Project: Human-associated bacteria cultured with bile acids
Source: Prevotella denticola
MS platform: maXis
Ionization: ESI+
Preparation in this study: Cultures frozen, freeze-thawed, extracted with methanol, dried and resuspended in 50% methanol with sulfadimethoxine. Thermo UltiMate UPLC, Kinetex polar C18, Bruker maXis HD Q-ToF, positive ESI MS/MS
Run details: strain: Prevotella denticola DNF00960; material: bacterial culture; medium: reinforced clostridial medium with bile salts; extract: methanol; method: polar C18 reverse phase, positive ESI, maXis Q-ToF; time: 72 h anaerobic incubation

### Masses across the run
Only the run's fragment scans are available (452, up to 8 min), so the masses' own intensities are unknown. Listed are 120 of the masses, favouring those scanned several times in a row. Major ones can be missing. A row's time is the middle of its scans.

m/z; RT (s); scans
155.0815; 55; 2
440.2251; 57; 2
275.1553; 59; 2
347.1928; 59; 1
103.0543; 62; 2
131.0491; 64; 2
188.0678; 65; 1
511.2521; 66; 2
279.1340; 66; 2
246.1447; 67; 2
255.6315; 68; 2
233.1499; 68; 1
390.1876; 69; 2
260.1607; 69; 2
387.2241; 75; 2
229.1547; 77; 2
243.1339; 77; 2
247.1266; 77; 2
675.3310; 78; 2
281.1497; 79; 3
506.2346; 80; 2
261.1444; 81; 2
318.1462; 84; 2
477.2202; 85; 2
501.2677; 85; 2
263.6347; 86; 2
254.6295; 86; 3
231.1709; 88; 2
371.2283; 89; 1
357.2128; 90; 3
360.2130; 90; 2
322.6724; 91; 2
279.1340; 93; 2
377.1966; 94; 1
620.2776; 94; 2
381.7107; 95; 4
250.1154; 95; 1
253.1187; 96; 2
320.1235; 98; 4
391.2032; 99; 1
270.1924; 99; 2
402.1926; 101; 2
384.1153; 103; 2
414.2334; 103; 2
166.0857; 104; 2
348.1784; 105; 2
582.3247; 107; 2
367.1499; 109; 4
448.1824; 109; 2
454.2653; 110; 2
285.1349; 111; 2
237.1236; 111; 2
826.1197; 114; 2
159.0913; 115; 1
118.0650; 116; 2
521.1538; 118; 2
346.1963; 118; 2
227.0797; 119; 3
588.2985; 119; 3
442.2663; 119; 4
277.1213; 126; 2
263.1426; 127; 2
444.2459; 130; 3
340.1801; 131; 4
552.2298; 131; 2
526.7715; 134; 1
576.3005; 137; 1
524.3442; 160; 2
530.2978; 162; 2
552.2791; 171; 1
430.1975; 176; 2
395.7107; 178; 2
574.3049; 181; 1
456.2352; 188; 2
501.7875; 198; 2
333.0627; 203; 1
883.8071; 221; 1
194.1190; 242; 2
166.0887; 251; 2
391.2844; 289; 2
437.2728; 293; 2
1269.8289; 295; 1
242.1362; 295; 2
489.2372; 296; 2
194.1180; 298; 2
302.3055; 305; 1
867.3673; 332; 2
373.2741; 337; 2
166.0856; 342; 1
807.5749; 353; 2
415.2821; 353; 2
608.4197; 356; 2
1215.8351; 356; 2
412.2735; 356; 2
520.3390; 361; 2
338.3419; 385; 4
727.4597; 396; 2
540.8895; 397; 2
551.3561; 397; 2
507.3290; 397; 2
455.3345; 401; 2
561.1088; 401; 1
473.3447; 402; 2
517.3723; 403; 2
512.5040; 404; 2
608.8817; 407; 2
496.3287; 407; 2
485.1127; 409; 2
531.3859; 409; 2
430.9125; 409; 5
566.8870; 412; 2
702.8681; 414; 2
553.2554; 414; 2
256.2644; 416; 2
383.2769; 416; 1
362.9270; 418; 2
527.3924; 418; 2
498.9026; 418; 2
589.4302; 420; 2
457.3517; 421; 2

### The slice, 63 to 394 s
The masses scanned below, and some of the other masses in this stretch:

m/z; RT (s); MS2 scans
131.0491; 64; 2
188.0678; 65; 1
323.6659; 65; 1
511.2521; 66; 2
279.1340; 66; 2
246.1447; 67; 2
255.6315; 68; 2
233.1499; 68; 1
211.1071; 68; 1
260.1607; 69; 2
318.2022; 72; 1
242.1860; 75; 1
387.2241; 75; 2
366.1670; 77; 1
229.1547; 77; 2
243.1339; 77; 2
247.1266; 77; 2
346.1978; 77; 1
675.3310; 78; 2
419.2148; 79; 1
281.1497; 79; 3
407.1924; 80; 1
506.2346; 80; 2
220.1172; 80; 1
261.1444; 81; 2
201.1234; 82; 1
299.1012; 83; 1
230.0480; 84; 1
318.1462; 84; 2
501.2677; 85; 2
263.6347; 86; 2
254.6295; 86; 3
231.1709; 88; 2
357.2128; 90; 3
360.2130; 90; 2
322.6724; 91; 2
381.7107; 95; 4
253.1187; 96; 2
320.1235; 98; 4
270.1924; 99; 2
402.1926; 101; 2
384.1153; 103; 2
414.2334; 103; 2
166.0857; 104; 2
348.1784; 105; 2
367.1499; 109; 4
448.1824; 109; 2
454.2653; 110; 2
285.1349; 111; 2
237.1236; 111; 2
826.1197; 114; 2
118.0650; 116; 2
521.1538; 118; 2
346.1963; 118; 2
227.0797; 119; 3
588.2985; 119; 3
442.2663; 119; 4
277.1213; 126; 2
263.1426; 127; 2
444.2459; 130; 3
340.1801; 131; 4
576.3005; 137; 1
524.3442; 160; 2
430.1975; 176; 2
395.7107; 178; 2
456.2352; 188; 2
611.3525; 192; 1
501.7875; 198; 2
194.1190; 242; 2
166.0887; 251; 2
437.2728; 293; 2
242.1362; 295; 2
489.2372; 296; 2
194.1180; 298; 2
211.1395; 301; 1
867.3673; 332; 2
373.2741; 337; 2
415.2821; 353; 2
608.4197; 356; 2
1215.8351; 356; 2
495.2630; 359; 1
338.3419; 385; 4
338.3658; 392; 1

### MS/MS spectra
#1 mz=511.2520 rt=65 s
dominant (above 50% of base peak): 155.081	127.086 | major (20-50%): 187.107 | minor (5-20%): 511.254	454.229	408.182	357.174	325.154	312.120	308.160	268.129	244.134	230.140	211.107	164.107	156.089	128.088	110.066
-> Tentatively CC(NC(=O)C1CCCN1C(=O)CNC(=O)C1CC(O)CN1C(=O)C1CCCN1C(=O)CN)C(=O)O or a related isomer (C22H34N6O8, [M+H]+).
Peaks:
- 127.086 = C6H11N2O+
- 155.081 = C7H11N2O2+
- 164.107 = C10H14NO+
- 187.107 = C8H15N2O3+
- 244.134 = C15H18NO2+
- 268.129 = C12H18N3O4+
- 308.160 = C15H22N3O4+
- 312.120 = C13H18N3O6+
- 325.154 = C19H21N2O3+
- 357.174 = C10H25N6O8+
- 454.229 = C20H32N5O7+ (loss of C2H3NO)
- 511.254 = C22H35N6O8+ (precursor)

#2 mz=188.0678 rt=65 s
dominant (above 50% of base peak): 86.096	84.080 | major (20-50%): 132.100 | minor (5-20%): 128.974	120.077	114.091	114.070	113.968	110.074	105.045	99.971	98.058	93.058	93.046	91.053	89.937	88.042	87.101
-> Tentative composition C6H10N3O4+. Possibly formed in the source. Much of the strong signal is not assigned to this ion.

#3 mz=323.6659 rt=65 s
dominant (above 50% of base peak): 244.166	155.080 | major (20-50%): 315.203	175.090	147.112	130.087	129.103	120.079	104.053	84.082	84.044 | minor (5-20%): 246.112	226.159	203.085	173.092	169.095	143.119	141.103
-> Fragments with one fitting formula: 84.082 C5H10N+, 84.044 C4H6NO+. Commonly read as 84.082 (lysine or pipecolate immonium), 84.044 (glutamate or glutamine fragment), though other structures fit. Formula: undetermined. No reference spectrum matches.

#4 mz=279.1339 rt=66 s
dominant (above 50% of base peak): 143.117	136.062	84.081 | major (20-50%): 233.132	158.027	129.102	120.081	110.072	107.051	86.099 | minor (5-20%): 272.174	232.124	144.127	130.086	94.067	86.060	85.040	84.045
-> Likely tyrosyl-proline, NC(Cc1ccc(O)cc1)C(=O)N1CCCC1C(=O)O or a close isomer (C14H18N2O4, [M+H]+). Likely class: Carboxylic acids and derivatives. A better scan would help confirm this.
Peaks:
- 84.045 = C4H6NO+
- 84.081 = C5H10N+
- 85.040 = C3H5N2O+
- 86.060 = C4H8NO+
- 120.081 = C8H10N+
- 129.102 = C6H13N2O+
- 130.086 = C6H12NO2+
- 136.062 = C7H8N2O+•
- 143.117 = C7H15N2O+

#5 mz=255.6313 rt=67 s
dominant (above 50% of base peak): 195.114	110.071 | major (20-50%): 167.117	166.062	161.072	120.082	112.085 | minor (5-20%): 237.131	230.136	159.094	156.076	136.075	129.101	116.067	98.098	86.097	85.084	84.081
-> Formula: undetermined. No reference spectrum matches.

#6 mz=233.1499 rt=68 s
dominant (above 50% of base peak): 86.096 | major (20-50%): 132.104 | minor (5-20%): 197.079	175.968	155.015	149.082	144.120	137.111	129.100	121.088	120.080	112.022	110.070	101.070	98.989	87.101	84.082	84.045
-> Ion C10H21N2O4+, likely [M+H]+ of C10H20N2O4; structure open. Likely class: Carboxylic acids and derivatives.
Peaks:
- 84.045 = C4H6NO+
- 86.096 = C5H12N+

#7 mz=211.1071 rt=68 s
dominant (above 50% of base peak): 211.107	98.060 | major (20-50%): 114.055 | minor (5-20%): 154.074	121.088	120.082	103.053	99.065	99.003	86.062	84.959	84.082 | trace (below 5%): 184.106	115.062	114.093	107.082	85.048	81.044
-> Tentative composition C10H15N2O3+.
Peaks:
- 81.044 = C4H5N2+
- 98.060 = C5H8NO+
- 107.082 = C3H11N2O2+
- 114.055 = C5H8NO2+ (loss of C5H7NO)
- 154.074 = C7H10N2O2+•
- 211.107 = C10H15N2O3+ (precursor)

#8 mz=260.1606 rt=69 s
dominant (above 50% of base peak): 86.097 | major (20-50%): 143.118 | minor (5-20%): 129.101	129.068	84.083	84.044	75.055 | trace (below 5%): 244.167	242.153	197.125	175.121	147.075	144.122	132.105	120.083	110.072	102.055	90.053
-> Ion C11H22N3O4+, likely [M+H]+ of C11H21N3O4; structure open. Likely class: Carboxylic acids and derivatives. A better scan would help confirm this.
Peaks:
- 75.055 = C2H7N2O+
- 84.044 = C4H6NO+
- 86.097 = C5H12N+
- 143.118 = C7H15N2O+

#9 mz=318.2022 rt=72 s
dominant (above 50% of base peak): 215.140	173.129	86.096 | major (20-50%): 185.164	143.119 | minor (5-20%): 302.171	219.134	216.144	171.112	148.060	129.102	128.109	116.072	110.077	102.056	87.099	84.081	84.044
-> Ion C14H28N3O5+, likely [M+H]+ of C14H27N3O5; structure open.
Structure candidates for C14H27N3O5 [M+H]+, most likely first:
- Val-Leu-Ser, CC(C)CC(NC(=O)C(N)C(C)C)C(=O)NC(CO)C(=O)O: 7%
- Leu-Ser-Val, CC(C)CC(N)C(=O)NC(CO)C(=O)NC(C(=O)O)C(C)C: 4%
- Ser-Leu-Val, CC(C)CC(NC(=O)C(N)CO)C(=O)NC(C(=O)O)C(C)C: 4%
- Val-Ile-Ser, CCC(C)C(NC(=O)C(N)C(C)C)C(=O)NC(CO)C(=O)O: 3%
- not listed: 82%
Peaks:
- 84.044 = C4H6NO+
- 84.081 = C5H10N+
- 86.096 = C5H12N+
- 102.056 = C4H8NO2+
- 129.102 = C6H13N2O+
- 143.119 = C7H15N2O+
- 148.060 = C5H10NO4+
- 171.112 = C8H15N2O2+
- 173.129 = C8H17N2O2+
- 185.164 = C10H21N2O+
- 215.140 = C10H19N2O3+
- 219.134 = C9H19N2O4+ (loss of C5H9NO)
- 302.171 = C13H24N3O5+ (loss of CH4)

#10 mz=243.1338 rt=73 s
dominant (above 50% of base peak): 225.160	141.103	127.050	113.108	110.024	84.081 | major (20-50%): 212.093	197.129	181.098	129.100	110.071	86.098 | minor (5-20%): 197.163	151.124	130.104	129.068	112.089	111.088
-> Ion C11H19N2O4+, likely [M+H]+ of C11H18N2O4; structure open.
Peaks:
- 84.081 = C5H10N+
- 110.024 = C5H4NO2+
- 113.108 = C6H13N2+
- 127.050 = C5H7N2O2+
- 181.098 = C9H13N2O2+ (loss of C2H6O2)
- 197.129 = C10H17N2O2+ (loss of CH2O2)

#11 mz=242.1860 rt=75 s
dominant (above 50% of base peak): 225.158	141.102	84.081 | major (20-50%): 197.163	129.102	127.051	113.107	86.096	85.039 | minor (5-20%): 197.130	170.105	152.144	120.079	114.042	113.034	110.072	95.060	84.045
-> Tentative composition C12H24N3O2+. Likely class: Carboxylic acids and derivatives.
Peaks:
- 84.081 = C5H10N+
- 86.096 = C5H12N+
- 95.060 = C5H7N2+
- 110.072 = C5H8N3+
- 113.034 = C4H5N2O2+
- 113.107 = C6H13N2+
- 129.102 = C6H13N2O+
- 141.102 = C7H13N2O+
- 152.144 = C10H18N+ (loss of C2H6N2O2)

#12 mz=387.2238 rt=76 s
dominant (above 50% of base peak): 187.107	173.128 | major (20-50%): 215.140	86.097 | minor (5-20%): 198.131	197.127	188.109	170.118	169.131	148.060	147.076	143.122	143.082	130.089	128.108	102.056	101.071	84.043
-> Tentative composition C17H31N4O6+.
Peaks:
- 86.097 = C5H12N+
- 101.071 = C4H9N2O+
- 102.056 = C4H8NO2+
- 128.108 = C7H14NO+
- 143.082 = C6H11N2O2+
- 147.076 = C5H11N2O3+
- 148.060 = C5H10NO4+
- 170.118 = C9H16NO2+
- 173.128 = C8H17N2O2+
- 187.107 = C8H15N2O3+
- 215.140 = C10H19N2O3+

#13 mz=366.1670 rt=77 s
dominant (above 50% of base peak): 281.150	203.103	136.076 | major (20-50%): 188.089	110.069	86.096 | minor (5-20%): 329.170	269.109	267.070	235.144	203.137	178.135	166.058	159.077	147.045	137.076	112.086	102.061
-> [M+Na]+ of C20H25NO4; best candidate, uncertain: Cilomilast, COc1ccc(C2(C#N)CCC(C(=O)O)CC2)cc1OC1CCCC1.
Structure candidates for C20H25NO4 [M+Na]+, most likely first:
- Cilomilast, COc1ccc(C2(C#N)CCC(C(=O)O)CC2)cc1OC1CCCC1: 58%
- not listed: 42%
Peaks:
- 86.096 = C5H12N+
- 136.076 = C8H10NO+
- 147.045 = C9H7O2+
- 159.077 = C9H12NaO+
- 178.135 = C12H18O+•
- 188.089 = C6H15NNaO4+
- 203.103 = C11H16NaO2+
- 281.150 = C17H22NaO2+ (loss of C3H3NO2)

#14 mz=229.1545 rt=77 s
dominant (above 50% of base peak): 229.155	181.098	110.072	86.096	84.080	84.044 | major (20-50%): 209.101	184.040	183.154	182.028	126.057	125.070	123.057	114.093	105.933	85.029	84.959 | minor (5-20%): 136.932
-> Tentative composition C11H21N2O3+.

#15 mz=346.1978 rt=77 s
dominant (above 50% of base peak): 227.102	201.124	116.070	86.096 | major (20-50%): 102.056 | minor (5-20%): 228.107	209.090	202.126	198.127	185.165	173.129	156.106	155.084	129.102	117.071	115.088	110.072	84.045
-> Ion C15H28N3O6+, likely [M+H]+ of C15H27N3O6; structure open.
Peaks:
- 84.045 = C4H6NO+
- 86.096 = C5H12N+
- 102.056 = C4H8NO2+
- 110.072 = C5H8N3+
- 116.070 = C5H10NO2+
- 129.102 = C6H13N2O+
- 173.129 = C8H17N2O2+
- 185.165 = C10H21N2O+
- 198.127 = C14H16N+
- 201.124 = C9H17N2O3+
- 227.102 = C10H15N2O4+

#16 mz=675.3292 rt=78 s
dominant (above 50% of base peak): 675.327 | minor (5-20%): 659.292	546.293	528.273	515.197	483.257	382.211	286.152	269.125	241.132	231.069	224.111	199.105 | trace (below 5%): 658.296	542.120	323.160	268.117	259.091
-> Ion C27H47N8O12+, likely [M+H]+ of C27H46N8O12; structure open. A better scan would help confirm this.
Structure candidates for C27H46N8O12 [M+H]+, most likely first:
- CC(C)CC(NC(=O)C(CCC(=O)O)NC(=O)C(N)CCCN=C(N)N)C(=O)NC(CCC(=O)O)C(=O)NC(CCC(=O)O)C(=O)O: 12%
- CCC(C)C(NC(=O)C(CCC(=O)O)NC(=O)C(N)CCCNC(=N)N)C(=O)NC(CCC(=O)O)C(=O)NC(CCC(=O)O)C(=O)O (in silico): 3%
- not listed: 85%
Peaks:
- 268.117 = C13H18NO5+
- 382.211 = C19H30N2O6+•
- 515.197 = C21H31N4O11+
- 675.327 = C27H47N8O12+ (precursor)

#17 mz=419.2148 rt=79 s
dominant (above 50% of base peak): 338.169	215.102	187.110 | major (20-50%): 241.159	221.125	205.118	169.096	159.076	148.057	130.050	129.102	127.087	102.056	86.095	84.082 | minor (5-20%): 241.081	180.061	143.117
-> Fragments with one fitting formula: 159.076 C6H11N2O3+, 130.050 C5H8NO3+, 127.087 C6H11N2O+. Formula: undetermined. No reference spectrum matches.

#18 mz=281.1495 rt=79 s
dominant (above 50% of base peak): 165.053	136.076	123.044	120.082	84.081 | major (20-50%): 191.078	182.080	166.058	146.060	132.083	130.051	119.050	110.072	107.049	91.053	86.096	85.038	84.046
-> Ion C14H21N2O4+, likely [M+H]+ of C14H20N2O4; structure open.

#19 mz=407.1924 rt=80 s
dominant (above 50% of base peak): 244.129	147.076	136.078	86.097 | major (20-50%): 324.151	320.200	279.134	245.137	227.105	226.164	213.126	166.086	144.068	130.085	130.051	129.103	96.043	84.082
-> Ion C19H27N4O6+, likely [M+H]+ of C19H26N4O6; structure open. A better scan would help confirm this.
Structure candidates for C19H26N4O6 [M+H]+, most likely first:
- Tyr-Pro-Gln, NC(=O)CCC(NC(=O)C1CCCN1C(=O)C(N)Cc1ccc(O)cc1)C(=O)O: 20%
- CC(NC(=O)C1CCCN1C(=O)C(N)Cc1ccc(O)cc1)C(=O)NCC(=O)O (in silico): 3%
- not listed: 77%
Peaks:
- 86.097 = C5H12N+
- 130.051 = C5H8NO3+
- 144.068 = C9H8N2+•
- 147.076 = C5H11N2O3+
- 166.086 = C9H12NO2+
- 227.105 = C13H13N3O+•
- 244.129 = C10H18N3O4+
- 279.134 = C14H19N2O4+

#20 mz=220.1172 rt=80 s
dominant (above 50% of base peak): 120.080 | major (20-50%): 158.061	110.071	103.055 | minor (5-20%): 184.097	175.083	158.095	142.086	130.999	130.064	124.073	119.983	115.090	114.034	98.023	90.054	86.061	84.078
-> Likely pantothenic acid, CC(C)(CO)C(O)C(=O)NCCC(=O)O (C9H17NO5, [M+H]+). A better scan would help confirm this.
Structure candidates for C9H17NO5 [M+H]+, most likely first:
- pantothenic acid, CC(C)(CO)C(O)C(=O)NCCC(=O)O: 81%
- not listed: 19%
Peaks:
- 86.061 = C4H8NO+
- 90.054 = C3H8NO2+
- 98.023 = C4H4NO2+
- 103.055 = C8H7+
- 120.080 = C8H10N+
- 142.086 = C7H12NO2+ (loss of C2H6O3)
- 184.097 = C9H14NO3+ (loss of 2 H2O)

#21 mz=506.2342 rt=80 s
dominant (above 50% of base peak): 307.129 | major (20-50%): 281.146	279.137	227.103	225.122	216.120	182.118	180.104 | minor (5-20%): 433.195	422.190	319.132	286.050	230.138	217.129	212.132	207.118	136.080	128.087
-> Tentative composition C21H36N3O11+. A better scan would help confirm this.

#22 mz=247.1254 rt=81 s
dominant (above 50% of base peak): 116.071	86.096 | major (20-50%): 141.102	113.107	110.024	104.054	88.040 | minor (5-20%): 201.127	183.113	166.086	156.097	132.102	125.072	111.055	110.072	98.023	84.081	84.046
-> Fragments with one fitting formula: 132.102 C6H14NO2+, 86.096 C5H12N+, 84.081 C5H10N+. Commonly read as 86.096 (leucine or isoleucine immonium), 84.081 (lysine or pipecolate immonium), though other structures fit. Formula: undetermined. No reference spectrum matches.

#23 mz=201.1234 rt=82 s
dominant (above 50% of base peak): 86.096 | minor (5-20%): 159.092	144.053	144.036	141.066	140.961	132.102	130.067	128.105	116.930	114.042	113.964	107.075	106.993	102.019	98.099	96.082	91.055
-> Tentative composition C9H17N2O3+. Likely class: Carboxylic acids and derivatives.
Peaks:
- 86.096 = C5H12N+
- 91.055 = C7H7+
- 102.019 = C3H4NO3+ (loss of C6H13N)
- 132.102 = C6H14NO2+ (loss of C3H3NO)
- 141.066 = C6H9N2O2+ (loss of C3H8O)

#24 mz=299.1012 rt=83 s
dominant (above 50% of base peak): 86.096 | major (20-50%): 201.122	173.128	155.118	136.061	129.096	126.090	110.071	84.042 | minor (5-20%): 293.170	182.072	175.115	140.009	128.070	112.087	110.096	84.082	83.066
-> Tentative composition C11H20KN2O5+. This ion alone may not settle the call.

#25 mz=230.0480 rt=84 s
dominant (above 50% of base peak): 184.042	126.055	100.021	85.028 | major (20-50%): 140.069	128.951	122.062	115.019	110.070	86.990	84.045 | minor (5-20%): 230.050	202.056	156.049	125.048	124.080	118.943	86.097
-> Ion C9H12NO4S+, likely [M+H]+ of C9H11NO4S; structure open. Likely class: Carboxylic acids and derivatives.
Peaks:
- 84.045 = C4H6NO+
- 85.028 = C4H5O2+
- 86.990 = C3H3OS+
- 100.021 = C4H6NS+
- 125.048 = C6H7NO2+•
- 126.055 = C6H8NO2+
- 184.042 = C8H10NO2S+ (loss of CH2O2)
- 230.050 = C9H12NO4S+ (precursor)

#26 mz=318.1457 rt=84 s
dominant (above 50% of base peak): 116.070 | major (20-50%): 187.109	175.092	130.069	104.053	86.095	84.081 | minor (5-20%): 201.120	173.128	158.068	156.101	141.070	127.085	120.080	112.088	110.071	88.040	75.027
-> Fragments with one fitting formula: 141.070 C11H9+, 120.080 C8H10N+, 116.070 C5H10NO2+, 110.071 C5H8N3+, 88.040 C3H6NO2+, 84.081 C5H10N+. Commonly read as 110.071 (histidine immonium), 84.081 (lysine or pipecolate immonium), though other structures fit. Formula: undetermined. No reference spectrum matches.

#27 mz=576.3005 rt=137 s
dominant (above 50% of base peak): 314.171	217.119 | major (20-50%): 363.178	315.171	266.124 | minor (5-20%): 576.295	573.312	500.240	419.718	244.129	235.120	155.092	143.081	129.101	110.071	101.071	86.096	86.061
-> Fragments with one fitting formula: 155.092 C6H11N4O+, 143.081 C6H11N2O2+, 101.071 C4H9N2O+, 86.096 C5H12N+, 86.061 C4H8NO+. Formula: undetermined. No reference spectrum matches.

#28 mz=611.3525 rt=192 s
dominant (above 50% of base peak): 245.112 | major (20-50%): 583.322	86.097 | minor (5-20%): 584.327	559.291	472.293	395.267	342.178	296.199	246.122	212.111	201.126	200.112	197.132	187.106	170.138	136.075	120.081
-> Losses from the precursor: C2H4 to 583.322. Fragments with one fitting formula: 120.081 C8H10N+, 86.097 C5H12N+. Commonly read as 120.081 (phenylalanine immonium), 86.097 (leucine or isoleucine immonium), though other structures fit. Formula: undetermined. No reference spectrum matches.

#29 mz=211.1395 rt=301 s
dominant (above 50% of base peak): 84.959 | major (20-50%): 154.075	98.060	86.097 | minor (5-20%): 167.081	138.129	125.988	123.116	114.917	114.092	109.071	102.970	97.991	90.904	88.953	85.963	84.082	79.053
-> Fragments with one fitting formula: 138.129 C9H16N+. Formula: undetermined. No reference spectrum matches.

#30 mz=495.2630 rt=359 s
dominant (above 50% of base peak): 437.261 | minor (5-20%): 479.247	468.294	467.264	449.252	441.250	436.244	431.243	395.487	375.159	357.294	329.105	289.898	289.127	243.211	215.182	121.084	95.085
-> Fragments with one fitting formula: 95.085 C7H11+. Formula: undetermined. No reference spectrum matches.

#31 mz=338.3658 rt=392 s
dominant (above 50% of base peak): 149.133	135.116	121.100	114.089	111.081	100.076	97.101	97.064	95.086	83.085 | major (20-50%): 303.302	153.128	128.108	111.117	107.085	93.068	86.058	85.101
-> Fragments with one fitting formula: 135.116 C10H15+, 121.100 C9H13+, 111.117 C8H15+, 111.081 C7H11O+, 107.085 C8H11+, 100.076 C5H10NO+, 97.101 C7H13+, 95.086 C7H11+, 85.101 C6H13+, 83.085 C6H11+. Formula: undetermined. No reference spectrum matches.

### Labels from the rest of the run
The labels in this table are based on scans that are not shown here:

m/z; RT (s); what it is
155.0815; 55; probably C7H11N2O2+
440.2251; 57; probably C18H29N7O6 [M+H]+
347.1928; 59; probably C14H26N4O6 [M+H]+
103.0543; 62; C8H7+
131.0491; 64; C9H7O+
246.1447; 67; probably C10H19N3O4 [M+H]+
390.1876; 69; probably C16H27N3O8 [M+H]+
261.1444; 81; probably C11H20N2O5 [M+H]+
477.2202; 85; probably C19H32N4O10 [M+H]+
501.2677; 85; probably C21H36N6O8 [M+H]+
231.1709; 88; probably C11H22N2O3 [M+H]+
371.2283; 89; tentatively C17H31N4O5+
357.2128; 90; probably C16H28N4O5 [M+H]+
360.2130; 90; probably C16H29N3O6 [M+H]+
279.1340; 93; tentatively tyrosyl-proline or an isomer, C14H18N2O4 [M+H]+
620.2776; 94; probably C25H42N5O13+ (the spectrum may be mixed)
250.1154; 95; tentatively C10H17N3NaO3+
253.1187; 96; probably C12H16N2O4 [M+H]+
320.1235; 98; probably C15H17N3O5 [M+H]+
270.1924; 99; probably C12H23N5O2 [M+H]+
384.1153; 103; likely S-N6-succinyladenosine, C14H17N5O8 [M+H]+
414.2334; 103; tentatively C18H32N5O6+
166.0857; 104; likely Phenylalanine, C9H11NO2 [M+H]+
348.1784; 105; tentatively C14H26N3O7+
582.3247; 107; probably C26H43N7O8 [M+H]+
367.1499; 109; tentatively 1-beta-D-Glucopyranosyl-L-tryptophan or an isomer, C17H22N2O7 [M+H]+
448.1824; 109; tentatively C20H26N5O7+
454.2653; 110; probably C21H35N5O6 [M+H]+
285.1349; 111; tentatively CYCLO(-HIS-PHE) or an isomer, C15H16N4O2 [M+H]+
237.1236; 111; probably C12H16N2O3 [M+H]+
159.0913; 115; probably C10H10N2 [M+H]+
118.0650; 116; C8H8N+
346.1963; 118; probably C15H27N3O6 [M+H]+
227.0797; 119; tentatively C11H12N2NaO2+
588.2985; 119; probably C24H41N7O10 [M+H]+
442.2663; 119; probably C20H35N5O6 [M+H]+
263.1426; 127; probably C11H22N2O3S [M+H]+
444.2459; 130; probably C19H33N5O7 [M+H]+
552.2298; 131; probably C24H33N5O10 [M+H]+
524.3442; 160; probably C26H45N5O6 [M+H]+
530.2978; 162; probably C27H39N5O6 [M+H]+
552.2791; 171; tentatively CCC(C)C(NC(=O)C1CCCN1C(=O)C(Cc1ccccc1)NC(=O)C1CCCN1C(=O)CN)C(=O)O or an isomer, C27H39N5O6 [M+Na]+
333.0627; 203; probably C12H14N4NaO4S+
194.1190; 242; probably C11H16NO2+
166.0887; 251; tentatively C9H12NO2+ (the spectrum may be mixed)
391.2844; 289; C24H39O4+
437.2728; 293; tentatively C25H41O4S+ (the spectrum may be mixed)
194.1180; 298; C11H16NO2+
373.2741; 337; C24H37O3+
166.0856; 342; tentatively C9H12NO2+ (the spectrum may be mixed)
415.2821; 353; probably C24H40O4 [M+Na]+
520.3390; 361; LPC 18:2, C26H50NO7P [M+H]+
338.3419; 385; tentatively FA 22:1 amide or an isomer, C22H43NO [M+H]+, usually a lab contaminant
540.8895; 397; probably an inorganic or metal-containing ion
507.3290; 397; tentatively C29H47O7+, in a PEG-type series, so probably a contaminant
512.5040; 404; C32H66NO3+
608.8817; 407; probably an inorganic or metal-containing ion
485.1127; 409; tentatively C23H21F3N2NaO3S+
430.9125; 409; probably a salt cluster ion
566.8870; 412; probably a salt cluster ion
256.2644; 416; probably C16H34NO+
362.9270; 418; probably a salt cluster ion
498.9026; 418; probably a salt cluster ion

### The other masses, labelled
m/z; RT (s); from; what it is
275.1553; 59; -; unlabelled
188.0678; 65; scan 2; tentatively C6H10N3O4+ (the spectrum may be mixed)
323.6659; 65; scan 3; unlabelled
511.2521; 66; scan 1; tentatively CC(NC(=O)C1CCCN1C(=O)CNC(=O)C1CC(O)CN1C(=O)C1CCCN1C(=O)CN)C(=O)O or an isomer, C22H34N6O8 [M+H]+
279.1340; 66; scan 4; likely tyrosyl-proline or an isomer, C14H18N2O4 [M+H]+
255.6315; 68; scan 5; unlabelled
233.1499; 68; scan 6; probably C10H20N2O4 [M+H]+
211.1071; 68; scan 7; tentatively C10H15N2O3+
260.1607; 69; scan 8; probably C11H21N3O4 [M+H]+
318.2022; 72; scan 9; probably C14H27N3O5 [M+H]+
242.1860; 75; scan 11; tentatively C12H24N3O2+
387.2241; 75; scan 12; tentatively C17H31N4O6+
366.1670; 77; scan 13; tentatively Cilomilast, C20H25NO4 [M+Na]+
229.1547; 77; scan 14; tentatively C11H21N2O3+
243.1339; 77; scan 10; probably C11H18N2O4 [M+H]+
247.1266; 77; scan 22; unlabelled
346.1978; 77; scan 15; probably C15H27N3O6 [M+H]+
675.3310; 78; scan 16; probably C27H46N8O12 [M+H]+
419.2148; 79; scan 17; unlabelled
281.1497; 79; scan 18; probably C14H20N2O4 [M+H]+
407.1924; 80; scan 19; probably C19H26N4O6 [M+H]+
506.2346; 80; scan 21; tentatively C21H36N3O11+
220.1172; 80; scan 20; likely pantothenic acid, C9H17NO5 [M+H]+
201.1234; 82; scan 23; tentatively C9H17N2O3+
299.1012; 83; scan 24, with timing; probably [M+K]+ of the molecule that gives 261.1444 (C11H20N2O5)
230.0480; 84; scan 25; probably C9H11NO4S [M+H]+
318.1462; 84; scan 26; unlabelled
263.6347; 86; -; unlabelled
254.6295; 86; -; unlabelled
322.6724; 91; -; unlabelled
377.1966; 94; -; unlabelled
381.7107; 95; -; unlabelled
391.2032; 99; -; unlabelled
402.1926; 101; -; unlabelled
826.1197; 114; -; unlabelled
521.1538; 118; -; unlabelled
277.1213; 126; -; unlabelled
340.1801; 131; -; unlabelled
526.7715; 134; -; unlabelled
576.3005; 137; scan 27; unlabelled
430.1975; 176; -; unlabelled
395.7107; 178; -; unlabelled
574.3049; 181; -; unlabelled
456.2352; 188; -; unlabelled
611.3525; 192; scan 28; unlabelled
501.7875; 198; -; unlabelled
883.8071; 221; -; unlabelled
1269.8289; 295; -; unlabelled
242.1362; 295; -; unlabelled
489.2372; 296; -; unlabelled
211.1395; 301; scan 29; unlabelled
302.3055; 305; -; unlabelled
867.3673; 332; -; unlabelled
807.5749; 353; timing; probably [2M+Na]+ of the molecule that gives 415.2821 (C24H40O4)
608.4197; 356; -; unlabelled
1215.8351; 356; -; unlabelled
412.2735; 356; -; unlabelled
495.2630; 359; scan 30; unlabelled
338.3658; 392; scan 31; unlabelled
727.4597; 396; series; likely a PEG-type polymer or detergent, in a series 44.026 Da apart in neutral mass
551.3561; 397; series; likely a PEG-type polymer or detergent, in a series 44.026 Da apart in neutral mass
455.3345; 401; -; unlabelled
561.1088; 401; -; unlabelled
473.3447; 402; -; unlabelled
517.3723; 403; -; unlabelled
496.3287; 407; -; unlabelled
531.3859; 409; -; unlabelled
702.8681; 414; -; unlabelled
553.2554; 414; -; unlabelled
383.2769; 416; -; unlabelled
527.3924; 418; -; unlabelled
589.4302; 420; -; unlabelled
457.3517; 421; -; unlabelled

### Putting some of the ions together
- At 81 s, 2 masses probably come from one molecule, C11H20N2O5: 261.1444 [M+H]+ and 299.1012 [M+K]+.
- At 353 s, 2 masses probably come from one molecule, C24H40O4: 415.2821 [M+Na]+ and 807.5749 [2M+Na]+.